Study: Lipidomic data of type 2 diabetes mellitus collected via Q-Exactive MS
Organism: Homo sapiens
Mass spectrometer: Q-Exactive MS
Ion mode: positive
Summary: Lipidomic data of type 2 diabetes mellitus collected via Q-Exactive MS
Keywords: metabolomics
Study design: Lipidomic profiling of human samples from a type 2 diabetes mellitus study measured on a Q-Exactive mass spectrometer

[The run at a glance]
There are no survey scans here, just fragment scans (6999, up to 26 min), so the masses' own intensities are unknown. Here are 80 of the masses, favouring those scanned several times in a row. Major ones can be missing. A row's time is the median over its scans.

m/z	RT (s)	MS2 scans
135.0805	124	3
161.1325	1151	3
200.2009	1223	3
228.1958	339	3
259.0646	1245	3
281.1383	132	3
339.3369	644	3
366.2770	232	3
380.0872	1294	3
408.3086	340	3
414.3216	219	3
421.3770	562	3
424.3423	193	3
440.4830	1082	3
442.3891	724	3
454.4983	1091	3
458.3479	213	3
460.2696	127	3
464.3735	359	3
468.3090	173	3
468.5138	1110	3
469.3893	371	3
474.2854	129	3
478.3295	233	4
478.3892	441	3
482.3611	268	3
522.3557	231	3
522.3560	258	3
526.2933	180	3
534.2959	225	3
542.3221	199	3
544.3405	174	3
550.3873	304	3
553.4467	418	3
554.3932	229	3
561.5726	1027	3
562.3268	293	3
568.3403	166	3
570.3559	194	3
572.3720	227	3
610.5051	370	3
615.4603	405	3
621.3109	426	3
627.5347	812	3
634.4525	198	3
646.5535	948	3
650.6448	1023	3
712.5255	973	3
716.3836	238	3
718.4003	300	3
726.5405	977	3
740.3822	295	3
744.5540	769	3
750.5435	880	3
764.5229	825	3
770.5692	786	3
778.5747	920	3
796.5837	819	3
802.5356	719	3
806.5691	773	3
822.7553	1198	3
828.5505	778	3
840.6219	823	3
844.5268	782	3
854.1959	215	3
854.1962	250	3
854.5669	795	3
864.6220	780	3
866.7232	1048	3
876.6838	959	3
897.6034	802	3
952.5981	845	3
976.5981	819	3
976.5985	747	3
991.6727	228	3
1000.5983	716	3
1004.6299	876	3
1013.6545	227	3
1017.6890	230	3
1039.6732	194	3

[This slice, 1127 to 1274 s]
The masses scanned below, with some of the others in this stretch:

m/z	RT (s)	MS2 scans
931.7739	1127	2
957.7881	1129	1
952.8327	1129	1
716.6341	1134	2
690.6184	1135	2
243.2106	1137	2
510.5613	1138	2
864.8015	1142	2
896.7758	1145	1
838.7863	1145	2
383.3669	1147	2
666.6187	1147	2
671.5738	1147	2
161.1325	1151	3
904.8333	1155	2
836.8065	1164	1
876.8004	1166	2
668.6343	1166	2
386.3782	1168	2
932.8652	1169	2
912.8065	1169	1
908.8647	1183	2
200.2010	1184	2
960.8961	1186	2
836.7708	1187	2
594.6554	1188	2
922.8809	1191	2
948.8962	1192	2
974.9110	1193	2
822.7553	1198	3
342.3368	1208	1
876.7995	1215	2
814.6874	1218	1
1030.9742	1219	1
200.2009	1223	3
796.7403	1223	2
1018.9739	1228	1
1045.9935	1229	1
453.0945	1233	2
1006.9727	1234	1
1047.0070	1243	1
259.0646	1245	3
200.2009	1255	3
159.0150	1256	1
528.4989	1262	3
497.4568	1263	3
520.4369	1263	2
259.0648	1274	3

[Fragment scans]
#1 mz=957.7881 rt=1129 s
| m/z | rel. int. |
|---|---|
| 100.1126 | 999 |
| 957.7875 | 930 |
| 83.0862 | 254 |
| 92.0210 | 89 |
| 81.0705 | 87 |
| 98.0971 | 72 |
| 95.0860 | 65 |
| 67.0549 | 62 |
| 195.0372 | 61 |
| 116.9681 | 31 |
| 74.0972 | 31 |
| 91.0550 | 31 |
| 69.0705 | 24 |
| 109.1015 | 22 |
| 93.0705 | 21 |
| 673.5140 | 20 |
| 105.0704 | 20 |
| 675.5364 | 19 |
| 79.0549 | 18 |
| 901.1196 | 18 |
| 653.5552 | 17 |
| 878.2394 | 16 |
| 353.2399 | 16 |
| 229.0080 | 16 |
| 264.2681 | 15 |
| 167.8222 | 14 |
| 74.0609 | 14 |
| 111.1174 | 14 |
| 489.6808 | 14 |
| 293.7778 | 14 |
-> Composition C61H106NaO6+; not identified further. This ion alone may not settle the call.

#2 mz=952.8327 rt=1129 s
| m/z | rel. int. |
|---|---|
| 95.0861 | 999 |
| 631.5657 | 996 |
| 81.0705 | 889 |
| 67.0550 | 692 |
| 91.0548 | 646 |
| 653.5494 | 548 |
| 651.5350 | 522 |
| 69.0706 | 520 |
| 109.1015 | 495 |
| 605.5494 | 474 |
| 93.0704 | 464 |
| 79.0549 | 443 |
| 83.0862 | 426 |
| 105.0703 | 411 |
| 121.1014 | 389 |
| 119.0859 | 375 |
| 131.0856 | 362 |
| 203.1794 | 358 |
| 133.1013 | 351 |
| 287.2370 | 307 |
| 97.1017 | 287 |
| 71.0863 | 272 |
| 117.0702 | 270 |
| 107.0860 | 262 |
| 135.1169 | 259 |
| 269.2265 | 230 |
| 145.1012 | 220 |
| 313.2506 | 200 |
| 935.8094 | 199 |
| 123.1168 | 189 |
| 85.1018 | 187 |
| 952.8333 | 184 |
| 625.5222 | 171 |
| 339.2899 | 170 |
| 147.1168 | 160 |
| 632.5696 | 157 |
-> Level 3: TG 58:6 | C61H106O6 | [M+NH4]+.
Assigned peaks: 952.8333 C61H110NO6+ precursor; 935.8094 C61H107O6+; 651.5350 C43H71O4+; 625.5222 C41H69O4+; 339.2899 C21H39O3+; 287.2370 C20H31O+; 269.2265 C20H29+; 203.1794 C15H23+; 147.1168 C11H15+; 145.1012 C11H13+; 135.1169 C10H15+; 133.1013 C10H13+; 131.0856 C10H11+; 123.1168 C9H15+; 121.1014 C9H13+; 119.0859 C9H11+; 117.0702 C9H9+; 109.1015 C8H13+; 107.0860 C8H11+; 105.0703 C8H9+; 97.1017 C7H13+; 95.0861 C7H11+; 93.0704 C7H9+; 91.0548 C7H7+; 85.1018 C6H13+; 83.0862 C6H11+; 81.0705 C6H9+; 79.0549 C6H7+; 71.0863 C5H11+; 69.0706 C5H9+; 67.0550 C5H7+

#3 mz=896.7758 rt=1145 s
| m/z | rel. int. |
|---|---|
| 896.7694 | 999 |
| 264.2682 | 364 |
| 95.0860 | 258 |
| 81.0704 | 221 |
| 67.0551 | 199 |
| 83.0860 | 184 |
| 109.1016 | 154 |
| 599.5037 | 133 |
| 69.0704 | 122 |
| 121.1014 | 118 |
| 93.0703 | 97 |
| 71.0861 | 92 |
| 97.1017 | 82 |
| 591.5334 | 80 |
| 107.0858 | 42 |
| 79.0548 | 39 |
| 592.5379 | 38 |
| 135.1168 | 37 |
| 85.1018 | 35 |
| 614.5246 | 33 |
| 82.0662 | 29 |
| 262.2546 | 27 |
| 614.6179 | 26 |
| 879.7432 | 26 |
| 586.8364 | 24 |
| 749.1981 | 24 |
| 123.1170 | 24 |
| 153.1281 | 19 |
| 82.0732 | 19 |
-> Ion formula probably C56H104NaO6+. What was isolated is the M+1 isotope of that ion. Confidence 0.76.

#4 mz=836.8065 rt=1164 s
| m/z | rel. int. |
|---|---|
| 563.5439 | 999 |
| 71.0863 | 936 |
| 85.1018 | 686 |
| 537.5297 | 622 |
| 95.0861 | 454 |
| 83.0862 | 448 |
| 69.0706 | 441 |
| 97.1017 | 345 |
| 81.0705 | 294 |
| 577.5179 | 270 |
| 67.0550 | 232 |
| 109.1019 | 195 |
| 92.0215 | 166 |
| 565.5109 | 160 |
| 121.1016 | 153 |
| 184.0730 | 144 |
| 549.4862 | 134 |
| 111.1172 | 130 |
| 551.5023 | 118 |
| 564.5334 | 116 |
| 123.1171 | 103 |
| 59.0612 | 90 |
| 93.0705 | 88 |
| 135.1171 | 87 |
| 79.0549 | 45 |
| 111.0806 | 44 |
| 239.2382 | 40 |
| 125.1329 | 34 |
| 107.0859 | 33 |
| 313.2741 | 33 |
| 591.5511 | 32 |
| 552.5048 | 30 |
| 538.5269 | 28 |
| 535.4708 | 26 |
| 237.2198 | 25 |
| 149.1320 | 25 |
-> Composition C53H106NO5+; not identified further. Confidence 1.00. Likely class: Glycerolipids.
Assigned peaks: 239.2382 C16H31O+; 135.1171 C10H15+; 123.1171 C9H15+; 121.1016 C9H13+; 111.1172 C8H15+; 111.0806 C7H11O+; 109.1019 C8H13+; 97.1017 C7H13+; 95.0861 C7H11+; 93.0705 C7H9+; 85.1018 C6H13+; 83.0862 C6H11+; 81.0705 C6H9+; 79.0549 C6H7+; 71.0863 C5H11+; 69.0706 C5H9+; 67.0550 C5H7+

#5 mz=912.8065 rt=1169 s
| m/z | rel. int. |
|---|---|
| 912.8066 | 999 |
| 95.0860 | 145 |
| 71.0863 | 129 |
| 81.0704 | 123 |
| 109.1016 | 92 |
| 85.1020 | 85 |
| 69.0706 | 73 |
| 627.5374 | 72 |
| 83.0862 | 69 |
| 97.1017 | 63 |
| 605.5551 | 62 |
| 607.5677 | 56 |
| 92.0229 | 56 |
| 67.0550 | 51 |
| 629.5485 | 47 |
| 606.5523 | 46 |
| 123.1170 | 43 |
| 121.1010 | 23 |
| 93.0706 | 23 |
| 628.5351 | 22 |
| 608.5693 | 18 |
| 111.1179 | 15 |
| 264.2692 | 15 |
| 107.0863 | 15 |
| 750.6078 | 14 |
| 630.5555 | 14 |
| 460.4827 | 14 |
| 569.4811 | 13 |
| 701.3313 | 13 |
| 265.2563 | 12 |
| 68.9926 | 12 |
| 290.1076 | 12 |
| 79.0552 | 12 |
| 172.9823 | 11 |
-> Ion formula probably C57H108NaO6+.

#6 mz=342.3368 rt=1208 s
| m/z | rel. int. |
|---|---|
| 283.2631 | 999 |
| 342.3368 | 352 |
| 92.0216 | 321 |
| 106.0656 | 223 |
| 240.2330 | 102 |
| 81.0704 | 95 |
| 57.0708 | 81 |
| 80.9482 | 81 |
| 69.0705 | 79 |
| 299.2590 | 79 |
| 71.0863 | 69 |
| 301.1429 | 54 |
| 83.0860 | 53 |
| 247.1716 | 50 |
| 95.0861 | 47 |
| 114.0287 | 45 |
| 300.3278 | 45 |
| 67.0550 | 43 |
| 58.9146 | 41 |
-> Composition C21H44NO2+; not identified further.

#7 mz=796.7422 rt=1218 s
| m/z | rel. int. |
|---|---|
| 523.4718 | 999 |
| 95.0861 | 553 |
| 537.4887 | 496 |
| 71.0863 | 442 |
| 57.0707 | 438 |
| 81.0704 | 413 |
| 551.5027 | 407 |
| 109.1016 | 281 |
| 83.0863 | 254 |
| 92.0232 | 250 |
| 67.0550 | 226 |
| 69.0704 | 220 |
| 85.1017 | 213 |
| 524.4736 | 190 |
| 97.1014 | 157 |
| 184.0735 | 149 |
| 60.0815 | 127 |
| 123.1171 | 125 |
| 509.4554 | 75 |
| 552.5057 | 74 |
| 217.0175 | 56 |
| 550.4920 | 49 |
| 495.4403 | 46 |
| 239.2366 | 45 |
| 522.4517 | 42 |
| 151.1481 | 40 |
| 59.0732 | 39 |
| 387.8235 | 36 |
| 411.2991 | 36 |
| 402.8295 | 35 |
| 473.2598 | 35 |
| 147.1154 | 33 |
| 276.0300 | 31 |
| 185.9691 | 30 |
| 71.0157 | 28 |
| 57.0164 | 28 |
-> Composition C49H98NO6+; not identified further. Confidence 1.00. Likely class: Glycerolipids.
Assigned peaks: 537.4887 C34H65O4+; 123.1171 C9H15+; 109.1016 C8H13+; 97.1014 C7H13+; 95.0861 C7H11+; 85.1017 C6H13+; 83.0863 C6H11+; 81.0704 C6H9+; 71.0863 C5H11+; 69.0704 C5H9+; 67.0550 C5H7+; 57.0707 C4H9+

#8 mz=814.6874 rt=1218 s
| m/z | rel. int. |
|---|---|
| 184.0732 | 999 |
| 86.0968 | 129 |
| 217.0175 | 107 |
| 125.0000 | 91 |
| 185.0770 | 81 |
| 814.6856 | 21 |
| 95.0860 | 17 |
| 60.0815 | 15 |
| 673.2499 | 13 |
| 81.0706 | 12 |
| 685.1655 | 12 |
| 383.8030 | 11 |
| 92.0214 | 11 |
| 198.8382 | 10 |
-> [M+H]+ of SM 42:2;O2, C47H93N2O6P. What was isolated is the M+1 isotope of that ion. Confidence 0.93.

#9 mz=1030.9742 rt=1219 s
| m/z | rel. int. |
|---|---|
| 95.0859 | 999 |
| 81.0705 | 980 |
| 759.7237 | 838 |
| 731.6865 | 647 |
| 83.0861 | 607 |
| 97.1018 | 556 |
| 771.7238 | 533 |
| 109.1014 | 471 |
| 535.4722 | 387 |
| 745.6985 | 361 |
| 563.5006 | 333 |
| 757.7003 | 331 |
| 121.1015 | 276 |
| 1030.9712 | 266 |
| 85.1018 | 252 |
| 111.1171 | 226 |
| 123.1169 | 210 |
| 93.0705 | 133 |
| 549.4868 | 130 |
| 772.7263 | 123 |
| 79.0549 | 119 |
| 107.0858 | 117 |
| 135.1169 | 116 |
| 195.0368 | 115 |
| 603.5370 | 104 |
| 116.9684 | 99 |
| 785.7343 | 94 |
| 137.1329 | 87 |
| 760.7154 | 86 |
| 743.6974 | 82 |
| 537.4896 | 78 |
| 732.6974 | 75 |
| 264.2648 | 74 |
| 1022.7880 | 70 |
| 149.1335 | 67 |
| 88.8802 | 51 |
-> Composition C66H128NO6+; not identified further. Confidence 0.97. Likely class: Glycerolipids.
Assigned peaks: 1030.9712 C66H128NO6+ precursor; 771.7238 C51H95O4+; 759.7237 C50H95O4+; 745.6985 C48H91NO4+•; 603.5370 C39H71O4+; 149.1335 C11H17+; 137.1329 C10H17+; 135.1169 C10H15+; 123.1169 C9H15+; 121.1015 C9H13+; 111.1171 C8H15+; 109.1014 C8H13+; 107.0858 C8H11+; 97.1018 C7H13+; 95.0859 C7H11+; 93.0705 C7H9+; 85.1018 C6H13+; 83.0861 C6H11+; 81.0705 C6H9+; 79.0549 C6H7+

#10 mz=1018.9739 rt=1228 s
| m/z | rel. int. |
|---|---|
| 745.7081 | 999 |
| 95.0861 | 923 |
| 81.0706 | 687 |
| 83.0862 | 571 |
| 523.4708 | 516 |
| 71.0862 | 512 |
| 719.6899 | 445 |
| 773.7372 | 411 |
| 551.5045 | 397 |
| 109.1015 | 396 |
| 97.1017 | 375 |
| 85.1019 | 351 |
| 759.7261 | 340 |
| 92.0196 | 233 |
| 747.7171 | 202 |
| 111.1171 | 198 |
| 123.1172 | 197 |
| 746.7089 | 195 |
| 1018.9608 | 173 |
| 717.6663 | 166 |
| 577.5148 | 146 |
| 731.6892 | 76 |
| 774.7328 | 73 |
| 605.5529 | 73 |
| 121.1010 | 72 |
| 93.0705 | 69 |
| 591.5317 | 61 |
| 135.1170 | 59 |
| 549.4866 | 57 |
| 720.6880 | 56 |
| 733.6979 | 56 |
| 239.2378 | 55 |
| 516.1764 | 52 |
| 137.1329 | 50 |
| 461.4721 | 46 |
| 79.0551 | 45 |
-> Ion formula probably C65H128NO6+.
Assigned peaks: 759.7261 C50H95O4+; 745.7081 C49H93O4+; 720.6880 C46H90NO4+; 717.6663 C46H87NO4+•; 605.5529 C39H73O4+; 461.4721 C32H61O+; 239.2378 C16H31O+; 137.1329 C10H17+; 135.1170 C10H15+; 123.1172 C9H15+; 121.1010 C9H13+; 111.1171 C8H15+; 109.1015 C8H13+; 97.1017 C7H13+; 95.0861 C7H11+; 93.0705 C7H9+; 85.1019 C6H13+; 83.0862 C6H11+; 81.0706 C6H9+; 79.0551 C6H7+; 71.0862 C5H11+

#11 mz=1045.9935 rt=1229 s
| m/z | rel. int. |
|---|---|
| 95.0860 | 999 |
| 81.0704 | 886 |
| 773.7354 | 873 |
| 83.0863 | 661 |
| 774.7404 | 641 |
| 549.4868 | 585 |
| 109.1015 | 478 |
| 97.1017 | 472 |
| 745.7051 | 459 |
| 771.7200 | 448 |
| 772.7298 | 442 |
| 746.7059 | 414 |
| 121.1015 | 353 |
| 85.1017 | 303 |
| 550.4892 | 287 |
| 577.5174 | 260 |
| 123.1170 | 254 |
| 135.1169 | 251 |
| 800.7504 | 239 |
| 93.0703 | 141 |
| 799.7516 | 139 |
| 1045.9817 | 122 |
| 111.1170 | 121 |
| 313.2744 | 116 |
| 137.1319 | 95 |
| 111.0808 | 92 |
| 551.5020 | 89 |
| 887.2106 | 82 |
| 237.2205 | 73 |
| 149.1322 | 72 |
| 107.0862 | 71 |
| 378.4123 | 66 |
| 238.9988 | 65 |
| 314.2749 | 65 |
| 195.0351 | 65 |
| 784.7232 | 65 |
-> Composition C67H130NO6+; not identified further. Confidence 0.92. Likely class: Glycerolipids. What was isolated is the M+1 isotope of that ion.

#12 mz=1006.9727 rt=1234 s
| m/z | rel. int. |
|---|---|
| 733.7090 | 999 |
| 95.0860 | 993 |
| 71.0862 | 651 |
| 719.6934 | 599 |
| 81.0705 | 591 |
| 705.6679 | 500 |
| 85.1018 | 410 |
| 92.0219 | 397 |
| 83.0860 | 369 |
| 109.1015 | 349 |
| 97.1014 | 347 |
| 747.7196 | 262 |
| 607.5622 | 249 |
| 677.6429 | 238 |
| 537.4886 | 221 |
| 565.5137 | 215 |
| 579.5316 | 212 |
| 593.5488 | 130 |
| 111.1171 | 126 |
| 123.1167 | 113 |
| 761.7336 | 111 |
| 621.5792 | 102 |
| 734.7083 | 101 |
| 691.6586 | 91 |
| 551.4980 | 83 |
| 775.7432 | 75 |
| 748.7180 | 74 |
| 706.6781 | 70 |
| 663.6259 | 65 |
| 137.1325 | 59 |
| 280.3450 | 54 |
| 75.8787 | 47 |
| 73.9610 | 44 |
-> Composition C64H128NO6+; not identified further. Confidence 0.99. Likely class: Glycerolipids.
Assigned peaks: 748.7180 C48H94NO4+; 733.7090 C48H93O4+; 719.6934 C47H91O4+; 137.1325 C10H17+; 123.1167 C9H15+; 111.1171 C8H15+; 109.1015 C8H13+; 97.1014 C7H13+; 95.0860 C7H11+; 85.1018 C6H13+; 83.0860 C6H11+; 81.0705 C6H9+; 71.0862 C5H11+

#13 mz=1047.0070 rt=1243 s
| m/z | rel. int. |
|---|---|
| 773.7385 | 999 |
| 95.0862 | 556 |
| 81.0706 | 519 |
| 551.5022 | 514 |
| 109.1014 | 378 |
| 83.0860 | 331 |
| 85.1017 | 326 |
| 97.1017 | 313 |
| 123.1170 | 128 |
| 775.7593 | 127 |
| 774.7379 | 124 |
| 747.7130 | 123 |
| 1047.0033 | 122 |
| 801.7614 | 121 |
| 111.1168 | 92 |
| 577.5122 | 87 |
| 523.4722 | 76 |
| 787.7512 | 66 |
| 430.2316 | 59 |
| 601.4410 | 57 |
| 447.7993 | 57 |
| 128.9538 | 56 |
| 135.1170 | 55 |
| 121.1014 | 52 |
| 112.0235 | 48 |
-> C67H132NO6+; most likely C67H128O6 as [M+NH4]+. No structure assigned. Confidence 0.98. Likely class: Glycerolipids.
Assigned peaks: 1047.0033 C67H132NO6+ precursor; 801.7614 C52H99NO4+•; 775.7593 C51H99O4+; 774.7379 C50H96NO4+; 773.7385 C51H97O4+; 135.1170 C10H15+; 123.1170 C9H15+; 121.1014 C9H13+; 111.1168 C8H15+; 109.1014 C8H13+; 97.1017 C7H13+; 95.0862 C7H11+; 85.1017 C6H13+; 83.0860 C6H11+; 81.0706 C6H9+

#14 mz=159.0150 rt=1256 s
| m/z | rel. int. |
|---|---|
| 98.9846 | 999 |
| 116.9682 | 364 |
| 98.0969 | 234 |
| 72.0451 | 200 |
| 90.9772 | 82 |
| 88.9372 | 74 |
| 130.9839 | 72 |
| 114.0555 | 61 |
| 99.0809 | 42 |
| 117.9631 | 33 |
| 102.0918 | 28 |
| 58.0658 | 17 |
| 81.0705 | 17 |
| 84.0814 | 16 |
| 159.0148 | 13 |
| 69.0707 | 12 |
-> Neutral losses: C3H6 to 116.9682. Formula: undetermined. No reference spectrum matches.

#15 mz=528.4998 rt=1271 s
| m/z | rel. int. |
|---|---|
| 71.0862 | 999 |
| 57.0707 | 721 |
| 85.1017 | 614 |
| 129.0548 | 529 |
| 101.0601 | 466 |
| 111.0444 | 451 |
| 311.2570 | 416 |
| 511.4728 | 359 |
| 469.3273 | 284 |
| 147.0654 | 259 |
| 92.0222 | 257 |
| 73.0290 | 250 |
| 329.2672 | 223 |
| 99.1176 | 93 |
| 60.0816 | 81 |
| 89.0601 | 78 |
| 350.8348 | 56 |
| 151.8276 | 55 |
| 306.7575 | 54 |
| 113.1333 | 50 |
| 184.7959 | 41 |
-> C32H66NO4+; most likely C32H62O4 as [M+NH4]+. No structure assigned. Confidence 0.97. Likely class: Fatty Acyls.
Ranked candidates for C32H62O4 [M+NH4]+: bis(11-methyldodecyl) hexanedioate, CC(C)CCCCCCCCCCOC(=O)CCCCC(=O)OCCCCCCCCCCC(C)C 23%; ditridecyl hexanedioate, CCCCCCCCCCCCCOC(=O)CCCCC(=O)OCCCCCCCCCCCCC 6%; bis(3-butylnonyl) hexanedioate, CCCCCCC(CCCC)CCOC(=O)CCCCC(=O)OCCC(CCCC)CCCCCC 5%; not listed 66%
Assigned peaks: 511.4728 C32H63O4+; 147.0654 C6H11O4+; 129.0548 C6H9O3+; 113.1333 C8H17+; 111.0444 C6H7O2+; 101.0601 C5H9O2+; 99.1176 C7H15+; 85.1017 C6H13+; 73.0290 C3H5O2+; 71.0862 C5H11+; 57.0707 C4H9+

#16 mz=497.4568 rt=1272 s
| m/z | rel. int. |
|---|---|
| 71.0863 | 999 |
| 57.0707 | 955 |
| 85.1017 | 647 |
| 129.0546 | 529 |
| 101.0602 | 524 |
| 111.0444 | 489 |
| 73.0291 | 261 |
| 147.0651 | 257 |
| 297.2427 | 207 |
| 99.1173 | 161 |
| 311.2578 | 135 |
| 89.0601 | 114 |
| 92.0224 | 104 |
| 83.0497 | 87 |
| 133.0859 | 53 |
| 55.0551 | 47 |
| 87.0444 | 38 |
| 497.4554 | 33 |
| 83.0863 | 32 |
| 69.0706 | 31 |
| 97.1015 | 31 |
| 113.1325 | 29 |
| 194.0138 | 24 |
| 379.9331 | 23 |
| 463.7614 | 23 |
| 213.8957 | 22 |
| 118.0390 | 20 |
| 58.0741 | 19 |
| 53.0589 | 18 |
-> Composition C31H61O4+; not identified further. Confidence 0.99. Likely class: Fatty Acyls.
Assigned peaks: 497.4554 C31H61O4+ precursor; 297.2427 C18H33O3+; 147.0651 C6H11O4+; 129.0546 C6H9O3+; 111.0444 C6H7O2+; 101.0602 C5H9O2+; 99.1173 C7H15+; 85.1017 C6H13+; 83.0497 C5H7O+; 73.0291 C3H5O2+; 71.0863 C5H11+; 57.0707 C4H9+; 55.0551 C4H7+

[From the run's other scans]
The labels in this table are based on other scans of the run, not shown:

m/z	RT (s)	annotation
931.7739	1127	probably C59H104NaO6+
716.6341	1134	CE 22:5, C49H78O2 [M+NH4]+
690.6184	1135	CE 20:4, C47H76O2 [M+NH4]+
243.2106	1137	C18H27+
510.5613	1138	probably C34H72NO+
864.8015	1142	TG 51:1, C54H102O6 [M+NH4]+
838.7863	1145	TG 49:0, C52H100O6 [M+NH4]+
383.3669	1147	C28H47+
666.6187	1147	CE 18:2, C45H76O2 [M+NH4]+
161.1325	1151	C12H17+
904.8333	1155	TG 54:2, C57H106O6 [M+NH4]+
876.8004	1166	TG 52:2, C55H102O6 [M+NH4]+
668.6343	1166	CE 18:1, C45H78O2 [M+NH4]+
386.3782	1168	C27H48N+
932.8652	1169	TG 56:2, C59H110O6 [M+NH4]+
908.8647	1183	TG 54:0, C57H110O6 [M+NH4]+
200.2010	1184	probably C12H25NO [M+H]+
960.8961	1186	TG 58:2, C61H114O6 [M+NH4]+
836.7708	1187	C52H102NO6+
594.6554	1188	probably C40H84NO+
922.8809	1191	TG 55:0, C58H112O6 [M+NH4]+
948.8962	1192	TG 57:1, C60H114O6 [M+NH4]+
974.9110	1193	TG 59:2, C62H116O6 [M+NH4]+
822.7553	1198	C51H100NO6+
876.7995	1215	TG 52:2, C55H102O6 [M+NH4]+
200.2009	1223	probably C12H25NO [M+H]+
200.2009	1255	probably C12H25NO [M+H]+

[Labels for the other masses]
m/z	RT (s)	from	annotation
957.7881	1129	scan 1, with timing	probably [M+Na]+ of the molecule that gives 952.8327 (TG 58:6)
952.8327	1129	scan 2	TG 58:6, C61H106O6 [M+NH4]+
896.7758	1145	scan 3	perhaps an isotope peak of C56H104NaO6+
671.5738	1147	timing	probably [M+Na]+ of the molecule that gives 666.6187 (CE 18:2)
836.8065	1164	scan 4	C53H106NO5+
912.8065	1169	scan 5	perhaps an isotope peak of C57H108NaO6+
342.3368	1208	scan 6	probably C21H44NO2+
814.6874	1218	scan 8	perhaps an isotope peak of C47H94N2O6P+
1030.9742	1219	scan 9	C66H128NO6+
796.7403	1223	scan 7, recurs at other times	C49H98NO6+ (perhaps background, or a peak's tail)
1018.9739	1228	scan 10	tentatively C65H128NO6+
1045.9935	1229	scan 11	perhaps an isotope peak of C67H130NO6+
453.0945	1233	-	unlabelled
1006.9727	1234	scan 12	C64H128NO6+
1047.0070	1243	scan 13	probably C67H128O6 [M+NH4]+
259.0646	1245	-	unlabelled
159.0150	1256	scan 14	unlabelled
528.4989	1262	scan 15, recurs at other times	probably C32H62O4 [M+NH4]+ (perhaps background, or a peak's tail)
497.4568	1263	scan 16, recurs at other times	C31H61O4+ (perhaps background, or a peak's tail)
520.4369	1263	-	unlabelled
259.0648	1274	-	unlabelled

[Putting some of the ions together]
- At 1129 s, 2 masses probably come from one molecule, TG 58:6 (C61H106O6): 952.8327 [M+NH4]+ and 957.7881 [M+Na]+.
- At 1147 s, 2 masses probably come from one molecule, CE 18:2 (C45H76O2): 666.6187 [M+NH4]+ and 671.5738 [M+Na]+.